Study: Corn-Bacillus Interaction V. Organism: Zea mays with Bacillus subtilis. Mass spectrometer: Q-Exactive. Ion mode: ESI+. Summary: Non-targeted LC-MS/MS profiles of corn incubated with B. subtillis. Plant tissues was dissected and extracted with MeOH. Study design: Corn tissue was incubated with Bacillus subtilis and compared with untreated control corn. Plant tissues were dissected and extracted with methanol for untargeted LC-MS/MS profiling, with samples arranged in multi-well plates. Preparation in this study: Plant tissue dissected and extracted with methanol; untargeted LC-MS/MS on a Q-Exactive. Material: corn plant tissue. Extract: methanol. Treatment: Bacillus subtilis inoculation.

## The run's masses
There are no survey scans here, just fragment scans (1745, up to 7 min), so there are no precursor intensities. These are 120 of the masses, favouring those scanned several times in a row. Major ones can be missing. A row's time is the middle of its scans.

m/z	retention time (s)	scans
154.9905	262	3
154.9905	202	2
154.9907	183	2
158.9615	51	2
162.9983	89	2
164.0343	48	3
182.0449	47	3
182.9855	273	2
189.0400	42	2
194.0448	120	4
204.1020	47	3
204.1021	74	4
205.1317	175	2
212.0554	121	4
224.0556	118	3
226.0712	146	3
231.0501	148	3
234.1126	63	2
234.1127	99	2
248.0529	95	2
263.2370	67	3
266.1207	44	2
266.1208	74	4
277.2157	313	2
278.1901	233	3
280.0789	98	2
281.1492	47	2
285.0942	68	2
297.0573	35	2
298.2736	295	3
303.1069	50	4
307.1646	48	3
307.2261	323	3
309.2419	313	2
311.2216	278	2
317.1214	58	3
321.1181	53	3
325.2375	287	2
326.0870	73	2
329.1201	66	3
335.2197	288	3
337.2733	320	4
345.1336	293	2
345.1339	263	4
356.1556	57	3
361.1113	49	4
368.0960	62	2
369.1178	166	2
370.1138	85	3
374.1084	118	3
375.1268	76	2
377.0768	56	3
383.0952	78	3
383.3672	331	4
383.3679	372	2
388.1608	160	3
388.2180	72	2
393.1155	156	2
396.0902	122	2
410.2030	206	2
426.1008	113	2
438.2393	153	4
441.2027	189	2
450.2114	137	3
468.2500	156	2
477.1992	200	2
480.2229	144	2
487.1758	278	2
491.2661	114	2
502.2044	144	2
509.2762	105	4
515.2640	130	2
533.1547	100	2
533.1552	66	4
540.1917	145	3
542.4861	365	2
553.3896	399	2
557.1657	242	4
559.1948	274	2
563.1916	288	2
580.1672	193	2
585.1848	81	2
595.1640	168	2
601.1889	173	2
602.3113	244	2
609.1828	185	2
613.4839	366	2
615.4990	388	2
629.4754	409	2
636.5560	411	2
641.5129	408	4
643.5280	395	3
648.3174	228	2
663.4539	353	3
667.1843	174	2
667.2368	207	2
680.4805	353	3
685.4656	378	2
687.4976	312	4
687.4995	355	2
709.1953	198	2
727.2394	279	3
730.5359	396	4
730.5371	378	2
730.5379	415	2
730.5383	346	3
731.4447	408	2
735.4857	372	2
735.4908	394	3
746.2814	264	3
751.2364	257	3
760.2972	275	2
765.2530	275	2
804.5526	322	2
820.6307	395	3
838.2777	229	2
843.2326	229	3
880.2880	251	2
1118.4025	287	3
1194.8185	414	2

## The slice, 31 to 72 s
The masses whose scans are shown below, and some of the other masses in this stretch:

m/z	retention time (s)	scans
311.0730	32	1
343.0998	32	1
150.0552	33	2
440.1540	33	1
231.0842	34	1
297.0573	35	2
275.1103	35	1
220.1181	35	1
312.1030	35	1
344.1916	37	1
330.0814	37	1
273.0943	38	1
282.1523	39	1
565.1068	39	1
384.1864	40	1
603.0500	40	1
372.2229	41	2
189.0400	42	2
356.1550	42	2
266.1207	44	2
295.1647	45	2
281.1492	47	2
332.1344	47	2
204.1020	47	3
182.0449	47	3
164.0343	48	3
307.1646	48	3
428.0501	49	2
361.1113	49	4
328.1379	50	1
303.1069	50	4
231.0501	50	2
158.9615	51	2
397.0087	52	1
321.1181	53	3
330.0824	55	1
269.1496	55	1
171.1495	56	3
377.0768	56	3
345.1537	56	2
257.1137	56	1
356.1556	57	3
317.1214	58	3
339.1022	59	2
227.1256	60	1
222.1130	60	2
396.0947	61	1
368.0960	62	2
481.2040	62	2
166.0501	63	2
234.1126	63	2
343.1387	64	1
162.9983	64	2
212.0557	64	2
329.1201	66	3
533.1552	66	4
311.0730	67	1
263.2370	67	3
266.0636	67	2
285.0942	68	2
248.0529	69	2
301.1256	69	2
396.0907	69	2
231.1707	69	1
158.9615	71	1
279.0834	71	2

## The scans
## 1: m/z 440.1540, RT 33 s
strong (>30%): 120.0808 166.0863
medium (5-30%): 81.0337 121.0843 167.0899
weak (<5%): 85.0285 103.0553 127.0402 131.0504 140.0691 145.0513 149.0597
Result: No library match. No formula scored well. Small ions: 120.0808 C8H10N+, 81.0337 C5H5O+. Possible markers: 120.0808 (phenylalanine immonium).

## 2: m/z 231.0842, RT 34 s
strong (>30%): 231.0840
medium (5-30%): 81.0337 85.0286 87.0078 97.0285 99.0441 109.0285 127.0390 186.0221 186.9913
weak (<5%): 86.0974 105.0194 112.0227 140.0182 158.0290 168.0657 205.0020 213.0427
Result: Composition C8H16NaO6+; not identified further. (p = 0.90).
Assigned peaks:
- 231.0840: C8H16NaO6+ precursor
- 127.0390: C6H7O3+
- 109.0285: C6H5O2+
- 99.0441: C5H7O2+
- 97.0285: C5H5O2+
- 87.0078: C3H3O3+
- 85.0286: C4H5O2+
- 81.0337: C5H5O+

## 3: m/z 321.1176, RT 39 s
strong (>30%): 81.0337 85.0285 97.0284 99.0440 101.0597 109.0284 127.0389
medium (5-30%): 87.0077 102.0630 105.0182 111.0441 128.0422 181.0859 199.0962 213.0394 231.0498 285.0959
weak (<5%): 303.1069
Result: Composition C13H21O9+; not identified further. (p = 0.99).
Assigned peaks:
- 303.1069: C13H19O8+
- 285.0959: C13H17O7+
- 231.0498: C9H11O7+
- 199.0962: C10H15O4+
- 181.0859: C10H13O3+
- 127.0389: C6H7O3+
- 111.0441: C6H7O2+
- 109.0284: C6H5O2+
- 105.0182: C3H5O4+
- 101.0597: C5H9O2+
- 99.0440: C5H7O2+
- 97.0284: C5H5O2+
- 87.0077: C3H3O3+
- 85.0285: C4H5O2+
- 81.0337: C5H5O+

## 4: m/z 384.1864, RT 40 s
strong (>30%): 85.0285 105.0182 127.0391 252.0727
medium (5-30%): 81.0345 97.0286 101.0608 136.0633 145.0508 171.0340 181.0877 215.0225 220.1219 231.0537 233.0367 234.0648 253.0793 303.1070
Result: Composition C15H30NO10+; not identified further. (p = 0.99).
Assigned peaks:
- 303.1070: C13H19O8+
- 252.0727: C8H14NO8+
- 127.0391: C6H7O3+
- 105.0182: C3H5O4+
- 97.0286: C5H5O2+
- 85.0285: C4H5O2+
- 81.0345: C5H5O+

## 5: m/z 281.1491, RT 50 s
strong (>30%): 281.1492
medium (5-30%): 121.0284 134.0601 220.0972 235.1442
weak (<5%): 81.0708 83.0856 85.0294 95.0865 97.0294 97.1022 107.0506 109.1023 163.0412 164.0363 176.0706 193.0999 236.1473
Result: Best ion formula, uncertain: C14H21N2O4+. This scan alone may not settle the call. (p = 0.85).
Assigned peaks:
- 281.1492: C14H21N2O4+ precursor
- 235.1442: C13H19N2O2+
- 220.0972: C12H14NO3+
- 176.0706: C10H10NO2+
- 134.0601: C8H8NO+
- 121.0284: C7H5O2+
- 97.1022: C7H13+
- 97.0294: C5H5O2+
- 95.0865: C7H11+
- 85.0294: C4H5O2+
- 83.0856: C6H11+
- 81.0708: C6H9+
Chance of each structure for C14H20N2O4 [M+H]+:
- 13% CCC(C)C(N=Cc1c(CO)cnc(C)c1O)C(=O)O
- 87% none of these

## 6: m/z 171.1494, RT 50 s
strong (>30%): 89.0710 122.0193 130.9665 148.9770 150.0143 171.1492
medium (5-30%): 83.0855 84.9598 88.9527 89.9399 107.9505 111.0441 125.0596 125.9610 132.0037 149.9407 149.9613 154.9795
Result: Best ion formula, uncertain: C9H19N2O+. This scan alone may not settle the call. Some main peaks are unassigned, so the spectrum may be mixed.

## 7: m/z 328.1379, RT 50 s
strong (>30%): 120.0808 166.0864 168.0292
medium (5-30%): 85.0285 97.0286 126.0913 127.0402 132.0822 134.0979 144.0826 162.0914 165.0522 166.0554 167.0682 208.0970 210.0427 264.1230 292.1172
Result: Likely formula C15H21NO7 ([M+H]+, ion C15H22NO7+). (p = 0.86).
Assigned peaks:
- 292.1172: C15H18NO5+
- 264.1230: C14H18NO4+
- 208.0970: C11H14NO3+
- 168.0292: C7H6NO4+
- 166.0864: C9H12NO2+
- 162.0914: C10H12NO+
- 126.0913: C7H12NO+
- 120.0808: C8H10N+
- 97.0286: C5H5O2+
- 85.0285: C4H5O2+

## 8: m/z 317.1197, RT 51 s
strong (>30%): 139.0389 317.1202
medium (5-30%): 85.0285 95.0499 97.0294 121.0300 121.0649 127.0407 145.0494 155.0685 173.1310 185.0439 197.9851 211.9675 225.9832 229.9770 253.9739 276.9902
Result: Best ion formula, uncertain: C12H22NaO8+. The call may need more than this one scan. (p = 0.54).
Assigned peaks:
- 317.1202: C12H22NaO8+ precursor
- 155.0685: C6H12NaO3+
- 145.0494: C6H9O4+
- 139.0389: C7H7O3+
- 121.0649: C8H9O+
- 97.0294: C5H5O2+
- 95.0499: C6H7O+
- 85.0285: C4H5O2+

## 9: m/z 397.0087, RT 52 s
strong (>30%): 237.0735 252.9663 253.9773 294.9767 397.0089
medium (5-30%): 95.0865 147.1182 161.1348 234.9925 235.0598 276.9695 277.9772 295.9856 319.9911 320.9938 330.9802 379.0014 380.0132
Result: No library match. No formula scored well.

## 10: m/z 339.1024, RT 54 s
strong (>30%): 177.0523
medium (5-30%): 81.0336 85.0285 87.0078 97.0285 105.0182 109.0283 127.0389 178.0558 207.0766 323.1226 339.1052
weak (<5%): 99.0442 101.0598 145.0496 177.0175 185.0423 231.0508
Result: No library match. No formula scored well. Small ions: 127.0389 C6H7O3+, 109.0283 C6H5O2+, 105.0182 C3H5O4+, 97.0285 C5H5O2+, 87.0078 C3H3O3+, 85.0285 C4H5O2+, 81.0336 C5H5O+.

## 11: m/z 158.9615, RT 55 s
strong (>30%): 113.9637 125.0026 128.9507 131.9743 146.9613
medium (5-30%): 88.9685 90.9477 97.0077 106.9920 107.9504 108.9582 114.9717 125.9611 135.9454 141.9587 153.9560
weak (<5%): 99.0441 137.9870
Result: Likely salt cluster ion. (p = 0.80)

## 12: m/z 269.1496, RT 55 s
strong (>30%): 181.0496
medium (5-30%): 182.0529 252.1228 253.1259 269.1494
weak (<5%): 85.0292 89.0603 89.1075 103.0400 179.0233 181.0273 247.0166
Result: Likely formula C13H20N2O4 ([M+H]+, ion C13H21N2O4+). (p = 0.98).
Assigned peaks:
- 269.1494: C13H21N2O4+ precursor
- 252.1228: C13H18NO4+
- 181.0496: C9H9O4+
Chance of each structure for C13H20N2O4 [M+H]+:
- 21% COc1cc(C(=O)NCCCCN)cc(OC)c1O (in silico)
- 79% none of these

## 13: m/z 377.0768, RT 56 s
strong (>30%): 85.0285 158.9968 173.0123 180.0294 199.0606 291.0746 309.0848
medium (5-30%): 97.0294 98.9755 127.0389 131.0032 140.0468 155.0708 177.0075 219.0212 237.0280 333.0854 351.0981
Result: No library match. No formula scored well. Small ions: 155.0708 C8H11O3+, 85.0285 C4H5O2+.

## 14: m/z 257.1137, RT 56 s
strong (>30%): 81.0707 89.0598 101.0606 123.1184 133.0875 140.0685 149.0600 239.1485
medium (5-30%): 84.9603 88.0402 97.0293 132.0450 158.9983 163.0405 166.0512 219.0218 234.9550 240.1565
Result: Best ion formula, uncertain: C11H17N2O5+. This scan alone may not settle the call.

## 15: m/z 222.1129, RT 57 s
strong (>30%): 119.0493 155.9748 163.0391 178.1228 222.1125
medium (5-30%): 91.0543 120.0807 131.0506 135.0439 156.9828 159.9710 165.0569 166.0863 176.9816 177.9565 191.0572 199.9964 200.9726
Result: Composition C12H16NO3+; not identified further.

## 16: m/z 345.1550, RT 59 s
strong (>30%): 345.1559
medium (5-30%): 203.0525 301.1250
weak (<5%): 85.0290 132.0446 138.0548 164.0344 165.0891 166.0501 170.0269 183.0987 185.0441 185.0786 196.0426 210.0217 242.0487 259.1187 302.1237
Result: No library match. No formula scored well. Small ions: 85.0290 C4H5O2+.

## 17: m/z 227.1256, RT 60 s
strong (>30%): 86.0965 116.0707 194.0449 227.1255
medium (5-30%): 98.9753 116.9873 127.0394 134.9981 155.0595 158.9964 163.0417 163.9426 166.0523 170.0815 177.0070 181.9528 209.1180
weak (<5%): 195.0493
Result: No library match. No formula scored well. Small ions: 170.0815 C8H12NO3+, 86.0965 C5H12N+. Possible markers: 86.0965 (leucine or isoleucine immonium).

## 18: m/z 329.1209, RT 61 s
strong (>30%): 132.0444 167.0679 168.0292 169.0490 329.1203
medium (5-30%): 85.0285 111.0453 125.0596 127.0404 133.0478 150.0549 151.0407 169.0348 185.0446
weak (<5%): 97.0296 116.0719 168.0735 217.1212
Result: Composition C13H22NaO8+; not identified further. This scan alone may not settle the call. Some main peaks are unassigned, so the spectrum may be mixed.

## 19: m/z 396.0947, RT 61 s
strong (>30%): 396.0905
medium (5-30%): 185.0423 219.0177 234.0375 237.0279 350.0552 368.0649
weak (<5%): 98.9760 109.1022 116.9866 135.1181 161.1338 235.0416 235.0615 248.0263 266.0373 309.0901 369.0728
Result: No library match. No formula scored well.

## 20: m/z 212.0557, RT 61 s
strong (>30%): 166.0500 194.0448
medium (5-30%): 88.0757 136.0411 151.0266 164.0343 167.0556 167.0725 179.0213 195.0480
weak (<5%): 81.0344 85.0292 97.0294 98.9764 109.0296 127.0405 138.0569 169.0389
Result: [M+H]+ of C9H9NO5, probably DIMBOA, COc1ccc2c(c1)OC(O)C(=O)N2O. (p = 0.78).
Assigned peaks:
- 194.0448: C9H8NO4+
- 179.0213: C8H5NO4+•
- 166.0500: C8H8NO3+
- 164.0343: C8H6NO3+
- 151.0266: C7H5NO3+•
- 97.0294: C5H5O2+
- 85.0292: C4H5O2+
- 81.0344: C5H5O+
Chance of each structure for C9H9NO5 [M+H]+:
- 78% DIMBOA, COc1ccc2c(c1)OC(O)C(=O)N2O
- 22% none of these

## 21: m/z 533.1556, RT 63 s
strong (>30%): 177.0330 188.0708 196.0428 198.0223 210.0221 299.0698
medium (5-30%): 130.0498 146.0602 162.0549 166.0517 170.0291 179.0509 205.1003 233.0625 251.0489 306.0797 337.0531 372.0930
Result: Likely formula C20H28N4O11S ([M+H]+, ion C20H29N4O11S+). This scan alone may not settle the call. (p = 0.75).
Assigned peaks:
- 372.0930: C15H18NO10+
- 306.0797: C15H16NO4S+
- 299.0698: C12H15N2O5S+
- 210.0221: C9H8NO3S+
- 198.0223: C8H8NO3S+
- 196.0428: C9H10NO2S+
- 188.0708: C11H10NO2+
- 179.0509: C8H9N3S+•
- 170.0291: C3H8NO7+
- 162.0549: C9H8NO2+
- 146.0602: C9H8NO+
- 130.0498: C5H8NO3+

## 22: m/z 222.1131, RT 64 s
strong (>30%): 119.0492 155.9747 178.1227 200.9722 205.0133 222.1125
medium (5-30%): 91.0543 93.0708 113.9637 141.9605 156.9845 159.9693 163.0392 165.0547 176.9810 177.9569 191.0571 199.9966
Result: Composition C12H16NO3+; not identified further.

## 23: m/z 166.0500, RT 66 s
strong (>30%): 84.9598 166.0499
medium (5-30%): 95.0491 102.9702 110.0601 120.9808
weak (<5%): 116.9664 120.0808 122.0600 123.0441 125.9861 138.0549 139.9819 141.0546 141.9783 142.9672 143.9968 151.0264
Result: Composition C8H8NO3+; not identified further. Possibly formed in the source.

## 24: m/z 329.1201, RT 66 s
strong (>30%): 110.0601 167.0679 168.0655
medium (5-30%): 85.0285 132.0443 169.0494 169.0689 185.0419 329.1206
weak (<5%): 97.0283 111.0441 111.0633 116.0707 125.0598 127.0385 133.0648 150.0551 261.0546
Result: Composition C13H22NaO8+; not identified further. This scan alone may not settle the call. Some main peaks are unassigned, so the spectrum may be mixed.

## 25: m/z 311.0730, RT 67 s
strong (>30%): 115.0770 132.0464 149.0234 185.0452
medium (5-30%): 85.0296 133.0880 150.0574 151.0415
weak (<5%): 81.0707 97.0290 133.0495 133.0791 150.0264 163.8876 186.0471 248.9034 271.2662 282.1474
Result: Likely formula C12H16O8 ([M+Na]+, ion C12H16NaO8+). Some main peaks are unassigned, so the spectrum may be mixed.

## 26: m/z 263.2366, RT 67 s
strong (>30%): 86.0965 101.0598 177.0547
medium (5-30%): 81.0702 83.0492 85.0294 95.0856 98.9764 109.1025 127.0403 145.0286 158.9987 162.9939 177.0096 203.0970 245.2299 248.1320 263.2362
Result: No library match. No formula scored well. Small ions: 95.0856 C7H11+, 83.0492 C5H7O+, 81.0702 C6H9+.

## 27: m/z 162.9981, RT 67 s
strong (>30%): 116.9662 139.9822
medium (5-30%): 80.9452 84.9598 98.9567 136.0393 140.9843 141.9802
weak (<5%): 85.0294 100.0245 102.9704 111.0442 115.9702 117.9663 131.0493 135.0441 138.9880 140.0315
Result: Likely inorganic or metal-containing ion. (p = 0.80)

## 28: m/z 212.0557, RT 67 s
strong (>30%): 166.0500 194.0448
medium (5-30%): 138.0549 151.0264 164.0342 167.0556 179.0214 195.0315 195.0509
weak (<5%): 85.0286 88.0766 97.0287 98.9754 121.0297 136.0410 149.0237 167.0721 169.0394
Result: [M+H]+ of C9H9NO5, probably DIMBOA, COc1ccc2c(c1)OC(O)C(=O)N2O. (p = 0.78).
Assigned peaks:
- 194.0448: C9H8NO4+
- 179.0214: C8H5NO4+•
- 166.0500: C8H8NO3+
- 164.0342: C8H6NO3+
- 151.0264: C7H5NO3+•
- 138.0549: C7H8NO2+
Chance of each structure for C9H9NO5 [M+H]+:
- 78% DIMBOA, COc1ccc2c(c1)OC(O)C(=O)N2O
- 22% none of these

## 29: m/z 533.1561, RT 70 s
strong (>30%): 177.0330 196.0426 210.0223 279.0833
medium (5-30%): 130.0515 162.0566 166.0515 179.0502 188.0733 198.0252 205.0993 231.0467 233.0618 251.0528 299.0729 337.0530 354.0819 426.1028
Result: Likely formula C20H28N4O11S ([M+H]+, ion C20H29N4O11S+). This scan alone may not settle the call. (p = 0.74).
Assigned peaks:
- 426.1028: C18H20NO11+
- 251.0528: C16H11OS+
- 233.0618: C4H13N2O9+
- 210.0223: C9H8NO3S+
- 198.0252: C4H8NO8+
- 196.0426: C9H10NO2S+
- 188.0733: C8H14NO2S+
- 179.0502: C13H7O+

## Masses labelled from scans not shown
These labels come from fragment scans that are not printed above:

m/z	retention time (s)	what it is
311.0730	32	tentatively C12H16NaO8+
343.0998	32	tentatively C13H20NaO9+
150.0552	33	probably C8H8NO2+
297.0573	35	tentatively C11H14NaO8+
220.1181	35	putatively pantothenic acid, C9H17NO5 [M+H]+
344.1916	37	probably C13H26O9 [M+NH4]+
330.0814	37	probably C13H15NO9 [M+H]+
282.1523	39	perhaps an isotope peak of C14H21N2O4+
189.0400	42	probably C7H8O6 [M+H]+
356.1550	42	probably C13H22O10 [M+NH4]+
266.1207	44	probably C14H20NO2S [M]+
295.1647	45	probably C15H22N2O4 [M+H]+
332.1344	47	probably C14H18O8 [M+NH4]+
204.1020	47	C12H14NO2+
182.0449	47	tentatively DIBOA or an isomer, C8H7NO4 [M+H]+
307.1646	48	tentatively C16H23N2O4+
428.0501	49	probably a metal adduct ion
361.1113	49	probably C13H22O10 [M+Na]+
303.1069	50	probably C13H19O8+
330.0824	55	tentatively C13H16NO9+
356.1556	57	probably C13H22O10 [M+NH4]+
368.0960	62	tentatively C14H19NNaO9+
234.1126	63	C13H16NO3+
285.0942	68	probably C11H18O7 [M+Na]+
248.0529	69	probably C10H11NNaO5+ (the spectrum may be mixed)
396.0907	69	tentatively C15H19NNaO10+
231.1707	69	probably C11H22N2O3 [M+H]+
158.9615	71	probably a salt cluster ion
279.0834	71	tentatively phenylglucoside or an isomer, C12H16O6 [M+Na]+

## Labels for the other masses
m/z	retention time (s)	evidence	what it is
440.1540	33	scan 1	unknown
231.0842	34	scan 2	C8H16NaO6+
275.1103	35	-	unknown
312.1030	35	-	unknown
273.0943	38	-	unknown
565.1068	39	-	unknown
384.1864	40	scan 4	C15H30NO10+
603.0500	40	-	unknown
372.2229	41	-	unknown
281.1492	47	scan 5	tentatively C14H21N2O4+
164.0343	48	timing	probably [M+H-H2O]+ of the molecule that gives 182.0449 (tentatively DIBOA or an isomer)
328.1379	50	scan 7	probably C15H21NO7 [M+H]+
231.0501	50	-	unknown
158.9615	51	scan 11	probably a salt cluster ion
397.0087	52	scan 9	unknown
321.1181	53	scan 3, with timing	probably [M+H-H2O]+ of the molecule that gives 356.1556 (C13H22O10)
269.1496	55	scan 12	probably C13H20N2O4 [M+H]+
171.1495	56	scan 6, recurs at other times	tentatively C9H19N2O+ (the spectrum may be mixed) (perhaps background, or a peak's tail)
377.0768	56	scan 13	unknown
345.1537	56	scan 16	unknown
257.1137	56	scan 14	tentatively C11H17N2O5+
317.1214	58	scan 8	tentatively C12H22NaO8+
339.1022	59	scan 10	unknown
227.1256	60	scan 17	unknown
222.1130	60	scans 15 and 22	probably C12H16NO3+
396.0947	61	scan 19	unknown
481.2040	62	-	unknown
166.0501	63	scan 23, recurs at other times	probably C8H8NO3+ (perhaps background, or a peak's tail)
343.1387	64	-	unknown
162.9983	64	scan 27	probably an inorganic or metal-containing ion
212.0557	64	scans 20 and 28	likely DIMBOA, C9H9NO5 [M+H]+
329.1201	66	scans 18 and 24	probably C13H22NaO8+ (the spectrum may be mixed)
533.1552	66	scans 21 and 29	probably C20H28N4O11S [M+H]+
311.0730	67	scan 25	probably C12H16O8 [M+Na]+ (the spectrum may be mixed)
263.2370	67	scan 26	unknown
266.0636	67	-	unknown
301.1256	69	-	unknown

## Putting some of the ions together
- At 47 s, 2 masses probably come from one molecule, tentatively DIBOA or an isomer (C8H7NO4): 182.0449 [M+H]+ and 164.0343 [M+H-H2O]+.
- At 57 s, 2 masses probably come from one molecule, C13H22O10: 356.1556 [M+NH4]+ and 321.1181 [M+H-H2O]+.